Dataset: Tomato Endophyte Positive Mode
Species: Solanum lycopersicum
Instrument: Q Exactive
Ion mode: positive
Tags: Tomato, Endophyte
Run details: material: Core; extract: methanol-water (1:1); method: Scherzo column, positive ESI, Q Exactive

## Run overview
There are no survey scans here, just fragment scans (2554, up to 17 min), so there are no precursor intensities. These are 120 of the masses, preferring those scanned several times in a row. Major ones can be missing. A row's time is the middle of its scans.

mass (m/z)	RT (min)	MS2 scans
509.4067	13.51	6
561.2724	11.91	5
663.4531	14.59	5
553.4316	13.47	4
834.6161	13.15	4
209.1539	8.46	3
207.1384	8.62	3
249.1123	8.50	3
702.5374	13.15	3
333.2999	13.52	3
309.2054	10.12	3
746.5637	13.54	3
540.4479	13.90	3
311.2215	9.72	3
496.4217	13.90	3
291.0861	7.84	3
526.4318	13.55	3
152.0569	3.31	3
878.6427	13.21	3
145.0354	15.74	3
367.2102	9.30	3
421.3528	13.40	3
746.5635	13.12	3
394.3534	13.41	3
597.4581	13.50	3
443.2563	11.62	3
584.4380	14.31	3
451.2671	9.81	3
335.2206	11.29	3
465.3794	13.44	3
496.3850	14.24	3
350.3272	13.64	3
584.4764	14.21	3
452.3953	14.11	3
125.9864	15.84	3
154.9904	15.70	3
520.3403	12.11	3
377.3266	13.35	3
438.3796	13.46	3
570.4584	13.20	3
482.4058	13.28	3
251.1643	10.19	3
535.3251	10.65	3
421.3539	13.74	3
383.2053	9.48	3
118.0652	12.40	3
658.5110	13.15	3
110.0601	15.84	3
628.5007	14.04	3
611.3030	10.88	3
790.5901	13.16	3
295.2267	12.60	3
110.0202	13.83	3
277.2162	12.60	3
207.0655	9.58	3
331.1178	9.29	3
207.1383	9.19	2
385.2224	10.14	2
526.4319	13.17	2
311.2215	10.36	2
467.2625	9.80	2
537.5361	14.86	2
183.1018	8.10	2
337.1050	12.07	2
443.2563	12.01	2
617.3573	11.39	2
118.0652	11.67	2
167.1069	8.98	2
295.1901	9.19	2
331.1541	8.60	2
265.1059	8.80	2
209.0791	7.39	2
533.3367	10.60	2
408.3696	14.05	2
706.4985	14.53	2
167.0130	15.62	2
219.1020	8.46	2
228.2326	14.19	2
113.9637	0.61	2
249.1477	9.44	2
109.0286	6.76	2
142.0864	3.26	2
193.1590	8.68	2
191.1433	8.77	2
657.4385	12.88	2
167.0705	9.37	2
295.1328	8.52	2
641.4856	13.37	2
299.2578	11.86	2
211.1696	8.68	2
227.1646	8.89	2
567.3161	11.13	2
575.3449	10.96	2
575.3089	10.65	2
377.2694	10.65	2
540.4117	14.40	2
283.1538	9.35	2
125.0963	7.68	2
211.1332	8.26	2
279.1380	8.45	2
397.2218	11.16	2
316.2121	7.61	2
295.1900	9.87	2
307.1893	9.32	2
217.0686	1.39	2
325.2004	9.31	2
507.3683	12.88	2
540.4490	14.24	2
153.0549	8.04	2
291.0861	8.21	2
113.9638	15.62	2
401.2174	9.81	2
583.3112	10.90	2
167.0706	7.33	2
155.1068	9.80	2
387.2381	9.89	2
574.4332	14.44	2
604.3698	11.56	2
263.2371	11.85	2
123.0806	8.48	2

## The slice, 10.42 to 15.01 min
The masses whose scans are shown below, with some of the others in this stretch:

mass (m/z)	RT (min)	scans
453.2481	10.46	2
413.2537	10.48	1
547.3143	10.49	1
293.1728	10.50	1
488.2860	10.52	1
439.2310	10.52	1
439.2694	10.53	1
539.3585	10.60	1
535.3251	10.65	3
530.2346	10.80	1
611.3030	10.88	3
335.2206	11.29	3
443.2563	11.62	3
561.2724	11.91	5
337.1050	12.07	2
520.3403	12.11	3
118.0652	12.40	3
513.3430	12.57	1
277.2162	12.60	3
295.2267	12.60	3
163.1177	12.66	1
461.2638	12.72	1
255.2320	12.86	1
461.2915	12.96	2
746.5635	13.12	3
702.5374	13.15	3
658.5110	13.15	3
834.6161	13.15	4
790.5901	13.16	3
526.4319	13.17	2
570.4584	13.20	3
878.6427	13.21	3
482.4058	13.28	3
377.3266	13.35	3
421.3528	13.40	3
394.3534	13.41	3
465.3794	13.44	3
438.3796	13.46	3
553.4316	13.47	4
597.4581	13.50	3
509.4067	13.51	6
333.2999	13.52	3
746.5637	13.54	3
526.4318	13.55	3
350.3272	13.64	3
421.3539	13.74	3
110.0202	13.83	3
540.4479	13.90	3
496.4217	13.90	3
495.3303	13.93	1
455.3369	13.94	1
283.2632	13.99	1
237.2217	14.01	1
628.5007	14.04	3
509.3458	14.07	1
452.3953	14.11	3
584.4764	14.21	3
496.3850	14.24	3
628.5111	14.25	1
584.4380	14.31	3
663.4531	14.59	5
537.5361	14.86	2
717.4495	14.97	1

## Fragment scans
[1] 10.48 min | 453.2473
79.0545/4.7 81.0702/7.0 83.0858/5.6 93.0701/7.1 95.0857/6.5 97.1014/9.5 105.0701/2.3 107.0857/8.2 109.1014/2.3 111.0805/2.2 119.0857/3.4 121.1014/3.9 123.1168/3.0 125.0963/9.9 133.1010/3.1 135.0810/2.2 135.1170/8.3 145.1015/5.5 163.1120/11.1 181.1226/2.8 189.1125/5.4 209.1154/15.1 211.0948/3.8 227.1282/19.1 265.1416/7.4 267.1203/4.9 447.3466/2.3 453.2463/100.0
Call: The ion at 227.1282 would be the monomer if this is a proton-bound dimer. By mass alone: 163.1120 C11H15O+, 145.1015 C11H13+, 135.1170 C10H15+, 135.0810 C9H11O+, 133.1010 C10H13+, 125.0963 C8H13O+, 123.1168 C9H15+, 121.1014 C9H13+, 119.0857 C9H11+, 111.0805 C7H11O+, 109.1014 C8H13+, 107.0857 C8H11+, 105.0701 C8H9+, 97.1014 C7H13+, 95.0857 C7H11+, 93.0701 C7H9+, 83.0858 C6H11+, 81.0702 C6H9+, 79.0545 C6H7+. Candidate ion formulas, none certain: C22H38NaO8+, score 0.09.

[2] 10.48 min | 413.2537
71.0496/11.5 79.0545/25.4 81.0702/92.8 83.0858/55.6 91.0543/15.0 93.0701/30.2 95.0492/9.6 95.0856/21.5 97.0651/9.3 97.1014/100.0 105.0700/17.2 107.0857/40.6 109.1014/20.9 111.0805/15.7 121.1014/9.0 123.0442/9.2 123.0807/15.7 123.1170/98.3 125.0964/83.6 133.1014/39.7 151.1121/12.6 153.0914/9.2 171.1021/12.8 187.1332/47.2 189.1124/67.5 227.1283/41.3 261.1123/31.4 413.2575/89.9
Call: Candidate ion formulas, none certain: C22H37O7+, score 0.89. If C22H37O7+: fragment formulas: 227.1283 C12H19O4+, 189.1124 C9H17O4+, 187.1332 C10H19O3+, 171.1021 C9H15O3+, 153.0914 C9H13O2+, 151.1121 C10H15O+, 133.1014 C10H13+, 125.0964 C8H13O+, 123.1170 C9H15+, 123.0807 C8H11O+, 123.0442 C7H7O2+, 121.1014 C9H13+, 111.0805 C7H11O+, 109.1014 C8H13+, 107.0857 C8H11+, 105.0700 C8H9+, 97.1014 C7H13+, 97.0651 C6H9O+, 95.0856 C7H11+, 95.0492 C6H7O+, 93.0701 C7H9+, 91.0543 C7H7+, 83.0858 C6H11+, 81.0702 C6H9+, 79.0545 C6H7+, 71.0496 C4H7O+.

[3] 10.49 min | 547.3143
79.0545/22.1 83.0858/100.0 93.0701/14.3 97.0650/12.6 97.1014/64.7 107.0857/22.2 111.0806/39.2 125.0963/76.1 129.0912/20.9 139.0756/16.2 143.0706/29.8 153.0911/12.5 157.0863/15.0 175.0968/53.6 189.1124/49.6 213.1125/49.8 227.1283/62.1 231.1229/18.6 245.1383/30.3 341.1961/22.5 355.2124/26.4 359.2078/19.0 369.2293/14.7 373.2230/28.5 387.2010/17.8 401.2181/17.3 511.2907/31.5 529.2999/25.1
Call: Ion formula probably C27H47O11+.
Peak assignments: 79.0545 C6H7+; 83.0858 C6H11+; 93.0701 C7H9+; 97.0650 C6H9O+; 97.1014 C7H13+; 107.0857 C8H11+; 111.0806 C7H11O+; 125.0963 C8H13O+; 129.0912 C7H13O2+; 139.0756 C8H11O2+; 143.0706 C7H11O3+; 153.0911 C9H13O2+; 157.0863 C8H13O3+; 175.0968 C8H15O4+; 189.1124 C9H17O4+; 213.1125 C11H17O4+; 227.1283 C12H19O4+; 231.1229 C11H19O5+; 245.1383 C12H21O5+; 341.1961 C18H29O6+; 355.2124 C19H31O6+; 359.2078 C18H31O7+; 373.2230 C19H33O7+; 387.2010 C19H31O8+; 401.2181 C20H33O8+; 511.2907 C27H43O9+ (2 H2O lost); 529.2999 C27H45O10+ (H2O lost)

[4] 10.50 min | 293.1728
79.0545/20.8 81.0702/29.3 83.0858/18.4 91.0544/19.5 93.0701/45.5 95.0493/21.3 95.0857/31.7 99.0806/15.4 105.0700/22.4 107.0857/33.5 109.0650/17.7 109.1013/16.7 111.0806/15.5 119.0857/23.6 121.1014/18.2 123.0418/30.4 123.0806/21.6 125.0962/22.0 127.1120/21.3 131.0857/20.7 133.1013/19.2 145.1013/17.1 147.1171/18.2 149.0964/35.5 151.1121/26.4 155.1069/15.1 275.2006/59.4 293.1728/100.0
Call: Ion formula probably C15H26NaO4+. This spectrum alone may not be enough to confirm it.
Peak assignments: 79.0545 C6H7+; 81.0702 C6H9+; 83.0858 C6H11+; 91.0544 C7H7+; 93.0701 C7H9+; 95.0493 C6H7O+; 95.0857 C7H11+; 99.0806 C6H11O+; 105.0700 C8H9+; 107.0857 C8H11+; 109.0650 C7H9O+; 109.1013 C8H13+; 111.0806 C7H11O+; 119.0857 C9H11+; 121.1014 C9H13+; 123.0418 C5H8NaO2+; 123.0806 C8H11O+; 125.0962 C8H13O+; 127.1120 C8H15O+; 131.0857 C10H11+; 133.1013 C10H13+; 145.1013 C11H13+; 147.1171 C11H15+; 149.0964 C10H13O+; 151.1121 C10H15O+; 155.1069 C9H15O2+; 293.1728 C15H26NaO4+ (precursor)

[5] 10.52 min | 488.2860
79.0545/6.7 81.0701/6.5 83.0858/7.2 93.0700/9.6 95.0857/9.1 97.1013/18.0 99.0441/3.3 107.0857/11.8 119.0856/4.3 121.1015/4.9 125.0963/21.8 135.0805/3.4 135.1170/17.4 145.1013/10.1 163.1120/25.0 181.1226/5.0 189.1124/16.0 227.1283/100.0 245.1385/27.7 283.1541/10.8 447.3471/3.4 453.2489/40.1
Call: Ion formula probably C24H42NO9+. This ion alone may not settle the call.
Peak assignments: 79.0545 C6H7+; 81.0701 C6H9+; 83.0858 C6H11+; 93.0700 C7H9+; 95.0857 C7H11+; 97.1013 C7H13+; 107.0857 C8H11+; 119.0856 C9H11+; 121.1015 C9H13+; 125.0963 C8H13O+; 135.1170 C10H15+; 145.1013 C11H13+; 163.1120 C11H15O+; 181.1226 C11H17O2+; 189.1124 C9H17O4+; 227.1283 C12H19O4+; 245.1385 C12H21O5+; 283.1541 C15H23O5+; 453.2489 C24H37O8+ (H2O + NH3 lost)

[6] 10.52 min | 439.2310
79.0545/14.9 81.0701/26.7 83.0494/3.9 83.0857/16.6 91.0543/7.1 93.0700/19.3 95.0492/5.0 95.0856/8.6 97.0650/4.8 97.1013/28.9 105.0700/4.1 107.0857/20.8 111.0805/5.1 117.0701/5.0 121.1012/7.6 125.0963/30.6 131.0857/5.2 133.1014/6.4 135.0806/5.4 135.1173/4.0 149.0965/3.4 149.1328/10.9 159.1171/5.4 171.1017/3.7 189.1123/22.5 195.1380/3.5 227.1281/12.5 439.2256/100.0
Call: By mass alone: 171.1017 C9H15O3+, 159.1171 C12H15+, 149.1328 C11H17+, 149.0965 C10H13O+, 135.1173 C10H15+, 135.0806 C9H11O+, 133.1014 C10H13+, 131.0857 C10H11+, 125.0963 C8H13O+, 121.1012 C9H13+, 117.0701 C9H9+, 111.0805 C7H11O+, 107.0857 C8H11+, 105.0700 C8H9+, 97.1013 C7H13+, 97.0650 C6H9O+, 95.0856 C7H11+, 95.0492 C6H7O+, 93.0700 C7H9+, 91.0543 C7H7+, 83.0857 C6H11+, 83.0494 C5H7O+, 81.0701 C6H9+, 79.0545 C6H7+. Commonly read as 91.0543 (benzyl or tropylium), though other structures fit. Candidate ion formulas, none certain: C21H36NaO8+, score 0.21.

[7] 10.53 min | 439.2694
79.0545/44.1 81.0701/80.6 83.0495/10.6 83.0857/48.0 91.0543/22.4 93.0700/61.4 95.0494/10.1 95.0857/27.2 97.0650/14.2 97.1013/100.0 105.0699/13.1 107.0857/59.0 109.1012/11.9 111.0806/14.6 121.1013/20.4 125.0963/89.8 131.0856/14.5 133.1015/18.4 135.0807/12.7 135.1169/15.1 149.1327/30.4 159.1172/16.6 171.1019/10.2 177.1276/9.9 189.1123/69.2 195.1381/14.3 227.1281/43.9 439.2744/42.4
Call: Ion formula probably C24H39O7+.
Peak assignments: 79.0545 C6H7+; 81.0701 C6H9+; 83.0495 C5H7O+; 83.0857 C6H11+; 91.0543 C7H7+; 93.0700 C7H9+; 95.0494 C6H7O+; 95.0857 C7H11+; 97.0650 C6H9O+; 97.1013 C7H13+; 105.0699 C8H9+; 107.0857 C8H11+; 109.1012 C8H13+; 111.0806 C7H11O+; 121.1013 C9H13+; 125.0963 C8H13O+; 131.0856 C10H11+; 133.1015 C10H13+; 135.0807 C9H11O+; 135.1169 C10H15+; 149.1327 C11H17+; 159.1172 C12H15+; 171.1019 C9H15O3+; 177.1276 C12H17O+; 189.1123 C9H17O4+; 195.1381 C12H19O2+; 227.1281 C12H19O4+; 439.2744 C24H39O7+ (precursor)

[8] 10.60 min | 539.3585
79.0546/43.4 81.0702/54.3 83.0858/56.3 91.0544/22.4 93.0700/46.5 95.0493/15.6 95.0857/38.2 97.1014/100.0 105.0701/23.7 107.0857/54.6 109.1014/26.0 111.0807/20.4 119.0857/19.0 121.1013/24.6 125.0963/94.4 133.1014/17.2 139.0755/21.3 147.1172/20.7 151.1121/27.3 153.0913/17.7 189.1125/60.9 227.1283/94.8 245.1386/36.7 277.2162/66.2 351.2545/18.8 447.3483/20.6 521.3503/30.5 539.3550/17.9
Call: Ion formula probably C30H51O8+. This scan alone may not settle the call.
Peak assignments: 79.0546 C6H7+; 81.0702 C6H9+; 83.0858 C6H11+; 91.0544 C7H7+; 93.0700 C7H9+; 95.0493 C6H7O+; 95.0857 C7H11+; 97.1014 C7H13+; 105.0701 C8H9+; 107.0857 C8H11+; 109.1014 C8H13+; 111.0807 C7H11O+; 119.0857 C9H11+; 121.1013 C9H13+; 125.0963 C8H13O+; 133.1014 C10H13+; 139.0755 C8H11O2+; 147.1172 C11H15+; 151.1121 C10H15O+; 153.0913 C9H13O2+; 189.1125 C9H17O4+; 227.1283 C12H19O4+; 245.1386 C12H21O5+; 277.2162 C18H29O2+; 351.2545 C21H35O4+; 447.3483 C28H47O4+ (C2H4O4 lost); 539.3550 C30H51O8+ (precursor)

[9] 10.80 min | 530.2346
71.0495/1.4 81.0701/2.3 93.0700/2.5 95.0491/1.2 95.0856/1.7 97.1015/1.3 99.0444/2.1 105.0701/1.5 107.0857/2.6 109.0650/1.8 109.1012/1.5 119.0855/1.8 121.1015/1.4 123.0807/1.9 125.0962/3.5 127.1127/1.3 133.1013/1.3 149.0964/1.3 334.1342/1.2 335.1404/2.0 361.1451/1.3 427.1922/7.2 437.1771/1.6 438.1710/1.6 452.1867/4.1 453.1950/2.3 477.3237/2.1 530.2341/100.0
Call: Mass differences fit C6H6 to 452.1867. By mass alone: 149.0964 C10H13O+, 133.1013 C10H13+, 125.0962 C8H13O+, 123.0807 C8H11O+, 121.1015 C9H13+, 119.0855 C9H11+, 109.1012 C8H13+, 109.0650 C7H9O+, 107.0857 C8H11+, 105.0701 C8H9+, 99.0444 C5H7O2+, 97.1015 C7H13+, 95.0856 C7H11+, 95.0491 C6H7O+, 93.0700 C7H9+, 81.0701 C6H9+, 71.0495 C4H7O+. Candidate ion formulas, none certain: C23H36N3O11+, score 0.49.

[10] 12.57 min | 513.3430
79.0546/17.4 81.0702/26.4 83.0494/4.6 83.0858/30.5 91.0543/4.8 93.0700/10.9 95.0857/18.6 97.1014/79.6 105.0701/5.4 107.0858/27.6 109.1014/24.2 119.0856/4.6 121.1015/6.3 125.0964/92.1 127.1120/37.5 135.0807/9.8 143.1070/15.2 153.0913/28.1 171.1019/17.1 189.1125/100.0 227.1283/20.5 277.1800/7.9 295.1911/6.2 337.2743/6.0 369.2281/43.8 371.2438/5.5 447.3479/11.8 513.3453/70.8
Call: Ion formula probably C28H49O8+. This ion alone may not settle the call.
Peak assignments: 79.0546 C6H7+; 81.0702 C6H9+; 83.0494 C5H7O+; 83.0858 C6H11+; 91.0543 C7H7+; 93.0700 C7H9+; 95.0857 C7H11+; 97.1014 C7H13+; 105.0701 C8H9+; 107.0858 C8H11+; 109.1014 C8H13+; 119.0856 C9H11+; 121.1015 C9H13+; 125.0964 C8H13O+; 127.1120 C8H15O+; 135.0807 C9H11O+; 143.1070 C8H15O2+; 153.0913 C9H13O2+; 171.1019 C9H15O3+; 189.1125 C9H17O4+; 227.1283 C12H19O4+; 277.1800 C17H25O3+; 295.1911 C17H27O4+; 337.2743 C21H37O3+; 369.2281 C20H33O6+; 371.2438 C20H35O6+; 513.3453 C28H49O8+ (precursor)

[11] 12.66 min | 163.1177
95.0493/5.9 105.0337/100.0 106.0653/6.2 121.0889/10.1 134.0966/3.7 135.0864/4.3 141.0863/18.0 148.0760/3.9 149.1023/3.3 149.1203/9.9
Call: Unknown.

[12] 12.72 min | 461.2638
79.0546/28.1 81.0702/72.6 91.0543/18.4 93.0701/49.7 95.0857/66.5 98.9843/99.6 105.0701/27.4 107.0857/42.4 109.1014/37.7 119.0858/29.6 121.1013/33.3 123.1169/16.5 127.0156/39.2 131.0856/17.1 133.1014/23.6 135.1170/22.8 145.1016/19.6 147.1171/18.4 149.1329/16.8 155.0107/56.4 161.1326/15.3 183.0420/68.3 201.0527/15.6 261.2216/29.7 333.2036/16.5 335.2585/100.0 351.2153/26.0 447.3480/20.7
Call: By mass alone: 161.1326 C12H17+, 149.1329 C11H17+, 147.1171 C11H15+, 145.1016 C11H13+, 135.1170 C10H15+, 133.1014 C10H13+, 131.0856 C10H11+, 123.1169 C9H15+, 121.1013 C9H13+, 119.0858 C9H11+, 109.1014 C8H13+, 107.0857 C8H11+, 105.0701 C8H9+, 95.0857 C7H11+, 93.0701 C7H9+, 91.0543 C7H7+, 81.0702 C6H9+, 79.0546 C6H7+. Commonly read as 91.0543 (benzyl or tropylium), though other structures fit. Candidate ion formulas, none certain: C21H43NaO7P+, score 0.38.

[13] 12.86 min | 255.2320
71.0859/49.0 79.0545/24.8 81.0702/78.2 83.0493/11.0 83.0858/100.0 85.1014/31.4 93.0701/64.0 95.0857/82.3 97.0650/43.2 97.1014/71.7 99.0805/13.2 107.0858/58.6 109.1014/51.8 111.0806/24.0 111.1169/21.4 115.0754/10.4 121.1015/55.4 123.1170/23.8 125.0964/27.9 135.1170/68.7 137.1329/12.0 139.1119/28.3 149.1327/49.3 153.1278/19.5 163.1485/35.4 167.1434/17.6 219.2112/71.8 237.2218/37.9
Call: Composition C16H31O2+; not identified further. Likely class: Fatty Acyls.
Peak assignments: 71.0859 C5H11+; 79.0545 C6H7+; 81.0702 C6H9+; 83.0493 C5H7O+; 83.0858 C6H11+; 85.1014 C6H13+; 93.0701 C7H9+; 95.0857 C7H11+; 97.0650 C6H9O+; 97.1014 C7H13+; 99.0805 C6H11O+; 107.0858 C8H11+; 109.1014 C8H13+; 111.0806 C7H11O+; 111.1169 C8H15+; 115.0754 C6H11O2+; 121.1015 C9H13+; 123.1170 C9H15+; 125.0964 C8H13O+; 135.1170 C10H15+; 137.1329 C10H17+; 139.1119 C9H15O+; 153.1278 C10H17O+; 167.1434 C11H19O+ (C5H12O lost); 219.2112 C16H27+ (2 H2O lost); 237.2218 C16H29O+ (H2O lost)

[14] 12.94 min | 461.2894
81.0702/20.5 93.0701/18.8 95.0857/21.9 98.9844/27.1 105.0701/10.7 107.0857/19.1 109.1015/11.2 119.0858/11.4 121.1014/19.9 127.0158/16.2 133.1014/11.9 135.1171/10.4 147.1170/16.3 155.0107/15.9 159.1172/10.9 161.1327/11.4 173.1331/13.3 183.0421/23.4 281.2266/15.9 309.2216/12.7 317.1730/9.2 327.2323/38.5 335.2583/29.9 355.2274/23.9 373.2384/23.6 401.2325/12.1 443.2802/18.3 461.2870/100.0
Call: Mass differences fit H2O to 443.2802, C6H12O6 to 281.2266. By mass alone: 173.1331 C13H17+, 161.1327 C12H17+, 159.1172 C12H15+, 147.1170 C11H15+, 135.1171 C10H15+, 133.1014 C10H13+, 121.1014 C9H13+, 119.0858 C9H11+, 109.1015 C8H13+, 107.0857 C8H11+, 105.0701 C8H9+, 95.0857 C7H11+, 93.0701 C7H9+, 81.0702 C6H9+.

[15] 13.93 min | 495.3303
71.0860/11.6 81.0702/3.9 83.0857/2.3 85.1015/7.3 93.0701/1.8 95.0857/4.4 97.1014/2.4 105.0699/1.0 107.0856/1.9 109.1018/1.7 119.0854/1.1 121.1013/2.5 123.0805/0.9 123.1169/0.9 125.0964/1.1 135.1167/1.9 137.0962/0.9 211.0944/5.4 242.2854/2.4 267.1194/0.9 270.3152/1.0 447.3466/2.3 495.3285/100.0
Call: By mass alone: 137.0962 C9H13O+, 135.1167 C10H15+, 125.0964 C8H13O+, 123.1169 C9H15+, 123.0805 C8H11O+, 121.1013 C9H13+, 119.0854 C9H11+, 109.1018 C8H13+, 107.0856 C8H11+, 105.0699 C8H9+, 97.1014 C7H13+, 95.0857 C7H11+, 93.0701 C7H9+, 85.1015 C6H13+, 83.0857 C6H11+, 81.0702 C6H9+, 71.0860 C5H11+.

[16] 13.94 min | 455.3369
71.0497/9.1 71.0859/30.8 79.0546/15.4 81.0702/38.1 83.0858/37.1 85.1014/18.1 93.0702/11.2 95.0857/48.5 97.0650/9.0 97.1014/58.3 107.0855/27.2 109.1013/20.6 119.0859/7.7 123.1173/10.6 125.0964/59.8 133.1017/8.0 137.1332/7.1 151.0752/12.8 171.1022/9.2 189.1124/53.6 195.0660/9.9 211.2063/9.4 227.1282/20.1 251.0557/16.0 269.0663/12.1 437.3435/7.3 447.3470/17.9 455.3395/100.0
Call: Candidate ion formulas, none certain: C26H47O6+, score 0.80. Top candidate: [M+H]+ of C26H46O6. If C26H47O6+: fragment formulas: 227.1282 C12H19O4+, 211.2063 C14H27O+, 195.0660 C10H11O4+, 189.1124 C9H17O4+, 171.1022 C9H15O3+, 151.0752 C9H11O2+, 137.1332 C10H17+, 133.1017 C10H13+, 125.0964 C8H13O+, 123.1173 C9H15+, 119.0859 C9H11+, 109.1013 C8H13+, 107.0855 C8H11+, 97.1014 C7H13+, 97.0650 C6H9O+, 95.0857 C7H11+, 93.0702 C7H9+, 85.1014 C6H13+, 83.0858 C6H11+, 81.0702 C6H9+, 79.0546 C6H7+, 71.0859 C5H11+, 71.0497 C4H7O+.

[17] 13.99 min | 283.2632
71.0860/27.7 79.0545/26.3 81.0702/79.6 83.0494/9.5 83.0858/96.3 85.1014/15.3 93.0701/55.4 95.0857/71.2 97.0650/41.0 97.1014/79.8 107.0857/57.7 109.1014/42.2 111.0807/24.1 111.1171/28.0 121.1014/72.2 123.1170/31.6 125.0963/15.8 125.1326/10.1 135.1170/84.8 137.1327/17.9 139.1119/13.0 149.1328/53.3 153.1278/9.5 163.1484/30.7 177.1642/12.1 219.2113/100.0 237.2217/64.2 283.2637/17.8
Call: [M+H]+ of C18H34O2. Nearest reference: FA 18:1; the fit is partial. Class: fatty acid.
Peak assignments: 71.0860 C5H11+; 79.0545 C6H7+; 81.0702 C6H9+; 83.0858 C6H11+; 85.1014 C6H13+; 93.0701 C7H9+; 95.0857 C7H11+; 97.0650 C6H9O+; 97.1014 C7H13+; 107.0857 C8H11+; 109.1014 C8H13+; 111.0807 C7H11O+; 111.1171 C8H15+; 121.1014 C9H13+; 123.1170 C9H15+; 125.0963 C8H13O+; 135.1170 C10H15+; 137.1327 C10H17+; 139.1119 C9H15O+; 149.1328 C11H17+; 219.2113 C16H27+; 283.2637 C18H35O2+ (precursor)

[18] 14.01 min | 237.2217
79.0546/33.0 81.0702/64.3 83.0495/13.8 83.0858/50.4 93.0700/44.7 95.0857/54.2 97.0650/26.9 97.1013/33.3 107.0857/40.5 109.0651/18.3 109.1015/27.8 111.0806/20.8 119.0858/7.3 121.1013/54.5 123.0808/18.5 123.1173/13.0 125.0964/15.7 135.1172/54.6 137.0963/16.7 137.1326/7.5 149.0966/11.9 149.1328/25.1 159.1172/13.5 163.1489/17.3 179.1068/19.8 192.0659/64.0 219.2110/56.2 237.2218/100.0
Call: Composition C16H29O+; not identified further.
Peak assignments: 79.0546 C6H7+; 81.0702 C6H9+; 83.0495 C5H7O+; 83.0858 C6H11+; 93.0700 C7H9+; 95.0857 C7H11+; 97.0650 C6H9O+; 97.1013 C7H13+; 107.0857 C8H11+; 109.0651 C7H9O+; 109.1015 C8H13+; 111.0806 C7H11O+; 119.0858 C9H11+; 121.1013 C9H13+; 123.0808 C8H11O+; 123.1173 C9H15+; 125.0964 C8H13O+; 135.1172 C10H15+; 137.0963 C9H13O+; 137.1326 C10H17+; 149.1328 C11H17+ (C5H12O lost); 163.1489 C12H19+ (C4H10O lost); 219.2110 C16H27+ (H2O lost); 237.2218 C16H29O+ (precursor)

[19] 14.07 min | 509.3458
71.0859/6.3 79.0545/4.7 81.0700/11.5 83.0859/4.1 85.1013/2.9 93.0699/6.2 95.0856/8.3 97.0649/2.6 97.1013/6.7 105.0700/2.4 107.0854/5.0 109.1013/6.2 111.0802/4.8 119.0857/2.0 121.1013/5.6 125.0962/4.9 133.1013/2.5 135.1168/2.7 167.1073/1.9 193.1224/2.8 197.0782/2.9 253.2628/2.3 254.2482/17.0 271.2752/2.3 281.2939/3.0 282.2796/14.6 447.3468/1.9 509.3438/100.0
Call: By mass alone: 167.1073 C10H15O2+, 135.1168 C10H15+, 133.1013 C10H13+, 125.0962 C8H13O+, 121.1013 C9H13+, 119.0857 C9H11+, 111.0802 C7H11O+, 109.1013 C8H13+, 107.0854 C8H11+, 105.0700 C8H9+, 97.1013 C7H13+, 97.0649 C6H9O+, 95.0856 C7H11+, 93.0699 C7H9+, 85.1013 C6H13+, 83.0859 C6H11+, 81.0700 C6H9+, 79.0545 C6H7+, 71.0859 C5H11+.

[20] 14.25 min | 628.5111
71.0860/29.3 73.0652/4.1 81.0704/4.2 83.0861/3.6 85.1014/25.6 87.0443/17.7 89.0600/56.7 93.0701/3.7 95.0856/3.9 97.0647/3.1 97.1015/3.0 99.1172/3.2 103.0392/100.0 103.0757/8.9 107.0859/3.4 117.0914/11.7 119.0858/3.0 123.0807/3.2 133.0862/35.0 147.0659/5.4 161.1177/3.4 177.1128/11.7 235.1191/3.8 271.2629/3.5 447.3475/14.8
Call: By mass alone: 147.0659 C6H11O4+, 133.0862 C6H13O3+, 117.0914 C6H13O2+, 103.0757 C5H11O2+, 103.0392 C4H7O3+, 89.0600 C4H9O2+, 87.0443 C4H7O2+, 85.1014 C6H13+, 71.0860 C5H11+. Commonly read as 133.0862 (polyethylene glycol unit), 89.0600 (polyethylene glycol unit), though other structures fit.

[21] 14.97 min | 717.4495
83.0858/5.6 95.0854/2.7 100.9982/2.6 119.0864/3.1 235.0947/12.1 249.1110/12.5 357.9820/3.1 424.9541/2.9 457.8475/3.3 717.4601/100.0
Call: By mass alone: 95.0854 C7H11+, 83.0858 C6H11+.

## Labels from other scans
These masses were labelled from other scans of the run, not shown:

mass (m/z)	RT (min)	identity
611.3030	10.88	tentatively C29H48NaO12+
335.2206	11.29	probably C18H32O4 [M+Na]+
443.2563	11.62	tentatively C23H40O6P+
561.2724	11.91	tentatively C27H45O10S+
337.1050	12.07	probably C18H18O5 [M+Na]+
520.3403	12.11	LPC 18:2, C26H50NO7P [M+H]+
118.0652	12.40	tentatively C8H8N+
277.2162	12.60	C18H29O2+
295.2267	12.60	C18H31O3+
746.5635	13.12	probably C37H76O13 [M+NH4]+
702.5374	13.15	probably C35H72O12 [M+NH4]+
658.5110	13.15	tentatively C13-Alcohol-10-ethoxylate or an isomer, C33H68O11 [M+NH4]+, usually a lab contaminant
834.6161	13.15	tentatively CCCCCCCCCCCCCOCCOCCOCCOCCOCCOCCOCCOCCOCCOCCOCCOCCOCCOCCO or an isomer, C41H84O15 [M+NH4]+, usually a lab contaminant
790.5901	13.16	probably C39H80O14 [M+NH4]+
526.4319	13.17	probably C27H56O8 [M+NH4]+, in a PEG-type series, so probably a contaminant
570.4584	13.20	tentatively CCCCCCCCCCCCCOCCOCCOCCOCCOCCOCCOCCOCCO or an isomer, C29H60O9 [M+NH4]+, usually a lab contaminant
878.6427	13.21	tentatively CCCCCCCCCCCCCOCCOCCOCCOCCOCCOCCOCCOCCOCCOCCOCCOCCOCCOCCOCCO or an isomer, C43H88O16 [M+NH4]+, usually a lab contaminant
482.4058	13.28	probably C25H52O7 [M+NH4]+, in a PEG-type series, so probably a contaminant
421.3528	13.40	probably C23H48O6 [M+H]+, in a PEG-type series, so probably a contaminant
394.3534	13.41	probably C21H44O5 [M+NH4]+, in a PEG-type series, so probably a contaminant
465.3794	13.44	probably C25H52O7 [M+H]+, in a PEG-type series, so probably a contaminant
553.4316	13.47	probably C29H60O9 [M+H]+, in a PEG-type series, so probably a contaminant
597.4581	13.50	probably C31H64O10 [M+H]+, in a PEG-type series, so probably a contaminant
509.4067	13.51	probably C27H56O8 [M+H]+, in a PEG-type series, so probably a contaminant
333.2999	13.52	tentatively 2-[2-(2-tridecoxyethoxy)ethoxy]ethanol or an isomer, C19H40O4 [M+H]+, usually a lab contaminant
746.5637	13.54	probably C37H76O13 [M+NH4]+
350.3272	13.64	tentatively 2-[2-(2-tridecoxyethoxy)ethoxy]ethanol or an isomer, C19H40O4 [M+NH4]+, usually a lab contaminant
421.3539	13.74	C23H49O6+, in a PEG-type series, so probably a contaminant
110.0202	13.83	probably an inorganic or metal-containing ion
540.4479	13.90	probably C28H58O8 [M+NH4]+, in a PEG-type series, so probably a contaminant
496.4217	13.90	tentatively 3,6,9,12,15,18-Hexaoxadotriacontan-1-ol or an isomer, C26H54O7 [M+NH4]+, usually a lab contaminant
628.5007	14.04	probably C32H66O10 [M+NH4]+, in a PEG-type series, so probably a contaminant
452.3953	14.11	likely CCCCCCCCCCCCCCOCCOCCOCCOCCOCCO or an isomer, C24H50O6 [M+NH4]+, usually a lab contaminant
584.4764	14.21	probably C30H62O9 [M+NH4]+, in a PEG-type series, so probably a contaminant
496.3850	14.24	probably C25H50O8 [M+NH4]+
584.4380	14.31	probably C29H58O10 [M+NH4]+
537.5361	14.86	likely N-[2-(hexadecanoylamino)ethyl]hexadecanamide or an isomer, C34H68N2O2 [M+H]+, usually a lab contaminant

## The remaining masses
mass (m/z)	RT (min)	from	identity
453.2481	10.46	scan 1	unknown
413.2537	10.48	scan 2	unknown
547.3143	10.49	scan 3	tentatively C27H47O11+
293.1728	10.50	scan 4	tentatively C15H26NaO4+
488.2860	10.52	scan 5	tentatively C24H42NO9+
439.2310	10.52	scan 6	unknown
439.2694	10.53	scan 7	tentatively C24H39O7+
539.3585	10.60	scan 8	tentatively C30H51O8+
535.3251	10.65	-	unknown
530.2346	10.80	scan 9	unknown
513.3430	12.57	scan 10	tentatively C28H49O8+
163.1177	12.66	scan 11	unknown
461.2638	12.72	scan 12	unknown
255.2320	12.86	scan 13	C16H31O2+
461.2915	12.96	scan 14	unknown
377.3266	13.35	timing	probably [M+H]+ of the molecule that gives 394.3534 (C21H44O5), in a PEG-type series, so probably a contaminant
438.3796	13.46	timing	probably [M+NH4]+ of the molecule that gives 421.3528 (C23H48O6), in a PEG-type series, so probably a contaminant
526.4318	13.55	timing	probably [M+NH4]+ of the molecule that gives 509.4067 (C27H56O8), in a PEG-type series, so probably a contaminant
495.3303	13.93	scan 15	unknown
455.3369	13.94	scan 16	unknown
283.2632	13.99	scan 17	tentatively FA 18:1 or an isomer, C18H34O2 [M+H]+
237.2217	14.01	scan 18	C16H29O+
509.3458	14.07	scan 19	unknown
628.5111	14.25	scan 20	unknown
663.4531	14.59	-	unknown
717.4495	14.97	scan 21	unknown

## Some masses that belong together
- At 13.40 min, 2 masses probably come from one molecule, C23H48O6, in a PEG-type series, so probably a contaminant: 421.3528 [M+H]+ and 438.3796 [M+NH4]+.
- At 13.41 min, 2 masses probably come from one molecule, C21H44O5, in a PEG-type series, so probably a contaminant: 394.3534 [M+NH4]+ and 377.3266 [M+H]+.
- At 13.51 min, 2 masses probably come from one molecule, C27H56O8, in a PEG-type series, so probably a contaminant: 509.4067 [M+H]+ and 526.4318 [M+NH4]+.